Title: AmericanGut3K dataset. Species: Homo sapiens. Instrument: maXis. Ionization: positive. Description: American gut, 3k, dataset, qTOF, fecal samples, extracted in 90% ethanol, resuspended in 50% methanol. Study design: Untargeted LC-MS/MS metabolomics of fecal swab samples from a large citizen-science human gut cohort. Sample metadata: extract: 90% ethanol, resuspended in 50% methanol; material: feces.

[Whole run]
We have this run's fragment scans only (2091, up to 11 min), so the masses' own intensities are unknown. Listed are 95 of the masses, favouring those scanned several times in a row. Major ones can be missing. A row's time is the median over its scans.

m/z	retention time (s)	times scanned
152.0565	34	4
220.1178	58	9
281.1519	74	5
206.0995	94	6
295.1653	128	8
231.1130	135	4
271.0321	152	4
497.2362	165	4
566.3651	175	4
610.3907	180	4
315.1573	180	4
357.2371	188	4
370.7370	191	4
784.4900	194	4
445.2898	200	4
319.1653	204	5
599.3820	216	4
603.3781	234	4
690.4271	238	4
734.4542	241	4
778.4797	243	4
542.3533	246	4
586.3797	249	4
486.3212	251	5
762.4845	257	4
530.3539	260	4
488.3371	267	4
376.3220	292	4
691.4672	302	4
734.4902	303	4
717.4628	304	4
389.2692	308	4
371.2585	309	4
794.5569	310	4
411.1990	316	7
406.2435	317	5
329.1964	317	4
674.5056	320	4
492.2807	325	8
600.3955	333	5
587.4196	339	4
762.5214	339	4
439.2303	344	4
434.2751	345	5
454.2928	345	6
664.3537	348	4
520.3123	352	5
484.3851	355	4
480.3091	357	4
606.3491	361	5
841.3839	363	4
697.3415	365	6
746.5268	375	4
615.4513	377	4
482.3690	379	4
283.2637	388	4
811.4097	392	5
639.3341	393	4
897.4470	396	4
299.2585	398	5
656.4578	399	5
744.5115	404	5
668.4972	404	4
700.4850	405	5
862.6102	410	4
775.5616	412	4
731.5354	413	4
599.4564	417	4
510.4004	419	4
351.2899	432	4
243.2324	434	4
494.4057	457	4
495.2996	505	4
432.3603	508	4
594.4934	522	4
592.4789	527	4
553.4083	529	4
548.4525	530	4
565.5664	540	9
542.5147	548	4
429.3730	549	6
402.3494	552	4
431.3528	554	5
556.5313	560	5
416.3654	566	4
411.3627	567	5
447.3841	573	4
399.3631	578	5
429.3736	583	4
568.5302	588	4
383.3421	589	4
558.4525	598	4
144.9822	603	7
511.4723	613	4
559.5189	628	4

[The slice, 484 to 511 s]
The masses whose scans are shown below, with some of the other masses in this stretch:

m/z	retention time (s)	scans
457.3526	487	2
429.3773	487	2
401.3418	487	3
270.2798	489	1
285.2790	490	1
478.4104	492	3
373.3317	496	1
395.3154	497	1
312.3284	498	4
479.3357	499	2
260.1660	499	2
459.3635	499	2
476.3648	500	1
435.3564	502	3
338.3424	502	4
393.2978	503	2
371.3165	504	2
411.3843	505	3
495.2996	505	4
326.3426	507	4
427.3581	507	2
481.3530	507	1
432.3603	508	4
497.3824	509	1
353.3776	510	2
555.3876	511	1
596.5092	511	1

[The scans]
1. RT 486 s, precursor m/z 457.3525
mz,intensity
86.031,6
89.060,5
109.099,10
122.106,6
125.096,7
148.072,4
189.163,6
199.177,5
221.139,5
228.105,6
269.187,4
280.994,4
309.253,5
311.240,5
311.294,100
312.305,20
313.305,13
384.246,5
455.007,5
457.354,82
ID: Ion formula probably C26H49O6+.
Peak assignments:
457.354 C26H49O6+ precursor
311.294 C20H39O2+
189.163 C14H21+
125.096 C8H13O+

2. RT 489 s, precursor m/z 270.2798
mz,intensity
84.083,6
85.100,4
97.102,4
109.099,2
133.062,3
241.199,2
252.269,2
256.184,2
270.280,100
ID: Ion formula C17H36NO+; adduct and structure open. A better scan would help confirm this.

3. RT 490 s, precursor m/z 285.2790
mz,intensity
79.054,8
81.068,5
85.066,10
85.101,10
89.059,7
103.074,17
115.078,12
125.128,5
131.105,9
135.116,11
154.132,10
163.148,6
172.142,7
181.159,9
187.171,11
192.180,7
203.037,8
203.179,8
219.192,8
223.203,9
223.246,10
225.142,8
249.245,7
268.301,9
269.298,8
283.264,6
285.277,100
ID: Ion formula C18H37O2+; adduct and structure open.

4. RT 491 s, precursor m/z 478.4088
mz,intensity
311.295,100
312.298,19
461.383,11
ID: Ion formula C26H56NO6+; adduct and structure open. Much of the strong signal is not assigned to this ion.

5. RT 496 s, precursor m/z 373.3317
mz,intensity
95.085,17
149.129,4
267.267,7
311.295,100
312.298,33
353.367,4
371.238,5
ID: Likely formula C22H44O4 ([M+H]+, ion C22H45O4+). A better scan would help confirm this.
Possible structures for C22H44O4 [M+H]+ (probability):
2-(2-hydroxyethoxy)ethyl octadecanoate, CCCCCCCCCCCCCCCCCC(=O)OCCOCCO (29%)
2-(2-hydroxyethoxy)ethyl 16-methylheptadecanoate, CC(C)CCCCCCCCCCCCCCC(=O)OCCOCCO (8%)
2-(2-hydroxyethoxy)ethyl 2-octyldecanoate, CCCCCCCCC(CCCCCCCC)C(=O)OCCOCCO (5%)
something else (58%)
Peak assignments:
311.295 C20H39O2+ (loss of C2H6O2)
267.267 C18H35O+
95.085 C7H11+

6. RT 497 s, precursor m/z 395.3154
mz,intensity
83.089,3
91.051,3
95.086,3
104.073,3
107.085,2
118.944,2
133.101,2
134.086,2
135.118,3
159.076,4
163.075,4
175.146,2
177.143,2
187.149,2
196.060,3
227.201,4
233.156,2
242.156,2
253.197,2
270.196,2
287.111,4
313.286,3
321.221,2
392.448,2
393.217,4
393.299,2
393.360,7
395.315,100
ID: Elutes with scan 5, and together they fit one molecule, C22H44O4, as [M+H]+ there and [M+Na]+ here. Without that clue: Ion formula probably C24H43O4+. A better scan would help confirm this.

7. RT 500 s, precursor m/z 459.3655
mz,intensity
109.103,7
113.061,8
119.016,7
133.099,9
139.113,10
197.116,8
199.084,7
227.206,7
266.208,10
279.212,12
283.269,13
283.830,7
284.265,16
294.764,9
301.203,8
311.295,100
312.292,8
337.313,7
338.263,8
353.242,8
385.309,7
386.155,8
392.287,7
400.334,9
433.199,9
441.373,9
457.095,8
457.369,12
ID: Ion formula probably C26H51O6+. A better scan would help confirm this.
Possible structures for C26H50O6 [M+H]+ (probability):
2-[2-[2-(2-ethylhexanoyloxy)ethoxy]ethoxy]ethyl dodecanoate, CCCCCCCCCCCC(=O)OCCOCCOCCOC(=O)C(CC)CCCC (9%)
2-[2-(2-octanoyloxyethoxy)ethoxy]ethyl dodecanoate, CCCCCCCCCCCC(=O)OCCOCCOCCOC(=O)CCCCCCC (6%)
something else (85%)
Peak assignments:
311.295 C20H39O2+
197.116 C11H17O3+

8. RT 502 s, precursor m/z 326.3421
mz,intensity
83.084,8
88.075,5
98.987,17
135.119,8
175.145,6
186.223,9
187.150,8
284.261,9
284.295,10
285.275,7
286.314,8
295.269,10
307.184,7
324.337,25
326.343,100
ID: Ion formula probably C21H44NO+. A better scan would help confirm this.

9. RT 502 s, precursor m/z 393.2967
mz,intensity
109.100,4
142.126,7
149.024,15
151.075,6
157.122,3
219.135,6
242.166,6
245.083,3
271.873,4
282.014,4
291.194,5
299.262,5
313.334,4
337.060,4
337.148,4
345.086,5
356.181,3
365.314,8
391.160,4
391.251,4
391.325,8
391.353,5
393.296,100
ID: Ion formula C22H42NaO4+; adduct and structure open. A better scan would help confirm this.

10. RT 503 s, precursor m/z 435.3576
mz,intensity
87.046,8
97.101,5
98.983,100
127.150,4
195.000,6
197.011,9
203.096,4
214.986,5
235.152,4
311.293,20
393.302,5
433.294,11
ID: [M+H]+ of C24H51O4P; best candidate, uncertain: Tris(2-ethylhexyl)phosphate, CCCCC(CC)COP(=O)(OCC(CC)CCCC)OCC(CC)CCCC. A better scan would help confirm this.
Possible structures for C24H51O4P [M+H]+ (probability):
Tris(2-ethylhexyl)phosphate, CCCCC(CC)COP(=O)(OCC(CC)CCCC)OCC(CC)CCCC (53%)
didodecyl hydrogen phosphate, CCCCCCCCCCCCOP(=O)(O)OCCCCCCCCCCCC (6%)
trioctyl phosphate, CCCCCCCCOP(=O)(OCCCCCCCC)OCCCCCCCC (4%)
something else (37%)
Peak assignments:
98.983 H4O4P+
97.101 C7H13+

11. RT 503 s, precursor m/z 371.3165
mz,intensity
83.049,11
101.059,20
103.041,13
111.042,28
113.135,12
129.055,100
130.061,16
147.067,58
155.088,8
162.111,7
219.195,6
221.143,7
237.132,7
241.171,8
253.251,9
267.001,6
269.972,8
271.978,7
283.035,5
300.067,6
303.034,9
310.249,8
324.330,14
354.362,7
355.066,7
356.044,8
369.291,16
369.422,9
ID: Ion formula C22H43O4+; adduct and structure open.

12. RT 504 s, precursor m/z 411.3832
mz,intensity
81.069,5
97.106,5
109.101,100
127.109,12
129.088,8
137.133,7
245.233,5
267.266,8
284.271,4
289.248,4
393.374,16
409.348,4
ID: Ion formula probably C26H51O3+. A better scan would help confirm this.
Peak assignments:
393.374 C26H49O2+ (loss of H2O)
267.266 C18H35O+
109.101 C8H13+
81.069 C6H9+

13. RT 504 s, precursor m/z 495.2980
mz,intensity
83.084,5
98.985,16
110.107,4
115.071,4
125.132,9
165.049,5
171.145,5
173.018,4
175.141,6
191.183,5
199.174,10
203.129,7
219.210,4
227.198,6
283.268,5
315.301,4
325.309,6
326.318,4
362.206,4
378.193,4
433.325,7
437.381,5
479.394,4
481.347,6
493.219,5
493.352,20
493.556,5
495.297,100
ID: Ion formula probably C29H45NaO3P+. This ion alone may not settle the call.

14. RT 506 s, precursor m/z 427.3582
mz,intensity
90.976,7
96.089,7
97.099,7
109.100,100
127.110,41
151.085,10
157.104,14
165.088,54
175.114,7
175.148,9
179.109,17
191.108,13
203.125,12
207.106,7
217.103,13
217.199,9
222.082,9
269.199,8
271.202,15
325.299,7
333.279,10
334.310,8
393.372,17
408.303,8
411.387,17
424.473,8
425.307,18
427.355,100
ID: Ion formula C29H47O2+; adduct and structure open. A better scan would help confirm this.

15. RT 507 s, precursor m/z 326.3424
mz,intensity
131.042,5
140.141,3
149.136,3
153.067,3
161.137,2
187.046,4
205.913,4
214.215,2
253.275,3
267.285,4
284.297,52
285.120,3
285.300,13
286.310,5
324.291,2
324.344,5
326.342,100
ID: Ion formula C21H44NO+; adduct and structure open. A better scan would help confirm this.

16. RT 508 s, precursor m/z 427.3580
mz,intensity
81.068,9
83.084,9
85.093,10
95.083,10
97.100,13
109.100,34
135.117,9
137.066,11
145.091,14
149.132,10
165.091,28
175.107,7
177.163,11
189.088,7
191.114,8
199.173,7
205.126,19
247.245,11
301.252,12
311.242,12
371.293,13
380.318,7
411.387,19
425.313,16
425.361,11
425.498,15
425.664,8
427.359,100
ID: Ion formula probably C29H47O2+.

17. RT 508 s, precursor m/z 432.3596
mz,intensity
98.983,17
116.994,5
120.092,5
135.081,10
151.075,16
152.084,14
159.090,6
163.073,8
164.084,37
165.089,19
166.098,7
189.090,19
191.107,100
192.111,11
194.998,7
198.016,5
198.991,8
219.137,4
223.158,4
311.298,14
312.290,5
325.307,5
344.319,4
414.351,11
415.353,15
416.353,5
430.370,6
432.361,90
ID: Ranked ion formulas (unconfirmed): C26H46N3O2+ 0.66. The first would be C26H45N3O2 as [M+H]+. If C26H46N3O2+: fragments: 312.290 C19H38NO2+, 219.137 C14H19O2+, 191.107 C12H15O2+, 189.090 C12H13O2+, 151.075 C9H11O2+, 135.081 C9H11O+. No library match.

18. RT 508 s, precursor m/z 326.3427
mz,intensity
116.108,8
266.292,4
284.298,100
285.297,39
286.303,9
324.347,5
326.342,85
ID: Ion formula probably C21H44NO+. A better scan would help confirm this. Much of the strong signal is not assigned to this ion.

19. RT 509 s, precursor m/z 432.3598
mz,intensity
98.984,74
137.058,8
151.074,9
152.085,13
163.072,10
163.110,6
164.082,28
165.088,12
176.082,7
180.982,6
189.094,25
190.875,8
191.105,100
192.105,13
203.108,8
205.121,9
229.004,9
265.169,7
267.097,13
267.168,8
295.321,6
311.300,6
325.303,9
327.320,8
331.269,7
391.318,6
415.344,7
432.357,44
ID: No confident formula. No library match.

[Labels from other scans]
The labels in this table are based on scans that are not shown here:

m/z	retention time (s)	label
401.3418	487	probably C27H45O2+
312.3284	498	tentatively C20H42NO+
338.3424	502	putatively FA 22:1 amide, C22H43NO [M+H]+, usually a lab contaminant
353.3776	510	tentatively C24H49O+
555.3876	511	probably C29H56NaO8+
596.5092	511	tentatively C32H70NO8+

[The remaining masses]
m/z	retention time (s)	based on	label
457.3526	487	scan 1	tentatively C26H49O6+
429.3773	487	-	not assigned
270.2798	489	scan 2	probably C17H36NO+
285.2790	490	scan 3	probably C18H37O2+
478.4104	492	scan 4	probably C26H56NO6+ (the spectrum may be mixed)
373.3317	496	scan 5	probably C22H44O4 [M+H]+
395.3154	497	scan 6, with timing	tentatively C24H43O4+, though it may just be [M+Na]+ of the molecule that gives 373.3317 (C22H44O4)
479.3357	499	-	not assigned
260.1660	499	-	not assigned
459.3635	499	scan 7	tentatively C26H51O6+
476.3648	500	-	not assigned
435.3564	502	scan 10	tentatively Tris(2-ethylhexyl)phosphate, C24H51O4P [M+H]+, usually a lab contaminant
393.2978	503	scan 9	probably C22H42NaO4+
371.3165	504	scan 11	probably C22H43O4+
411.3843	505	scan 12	tentatively C26H51O3+
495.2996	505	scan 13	tentatively C29H45NaO3P+
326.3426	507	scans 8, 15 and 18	tentatively C21H44NO+
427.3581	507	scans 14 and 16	probably C29H47O2+
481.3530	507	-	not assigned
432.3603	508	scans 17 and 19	not assigned
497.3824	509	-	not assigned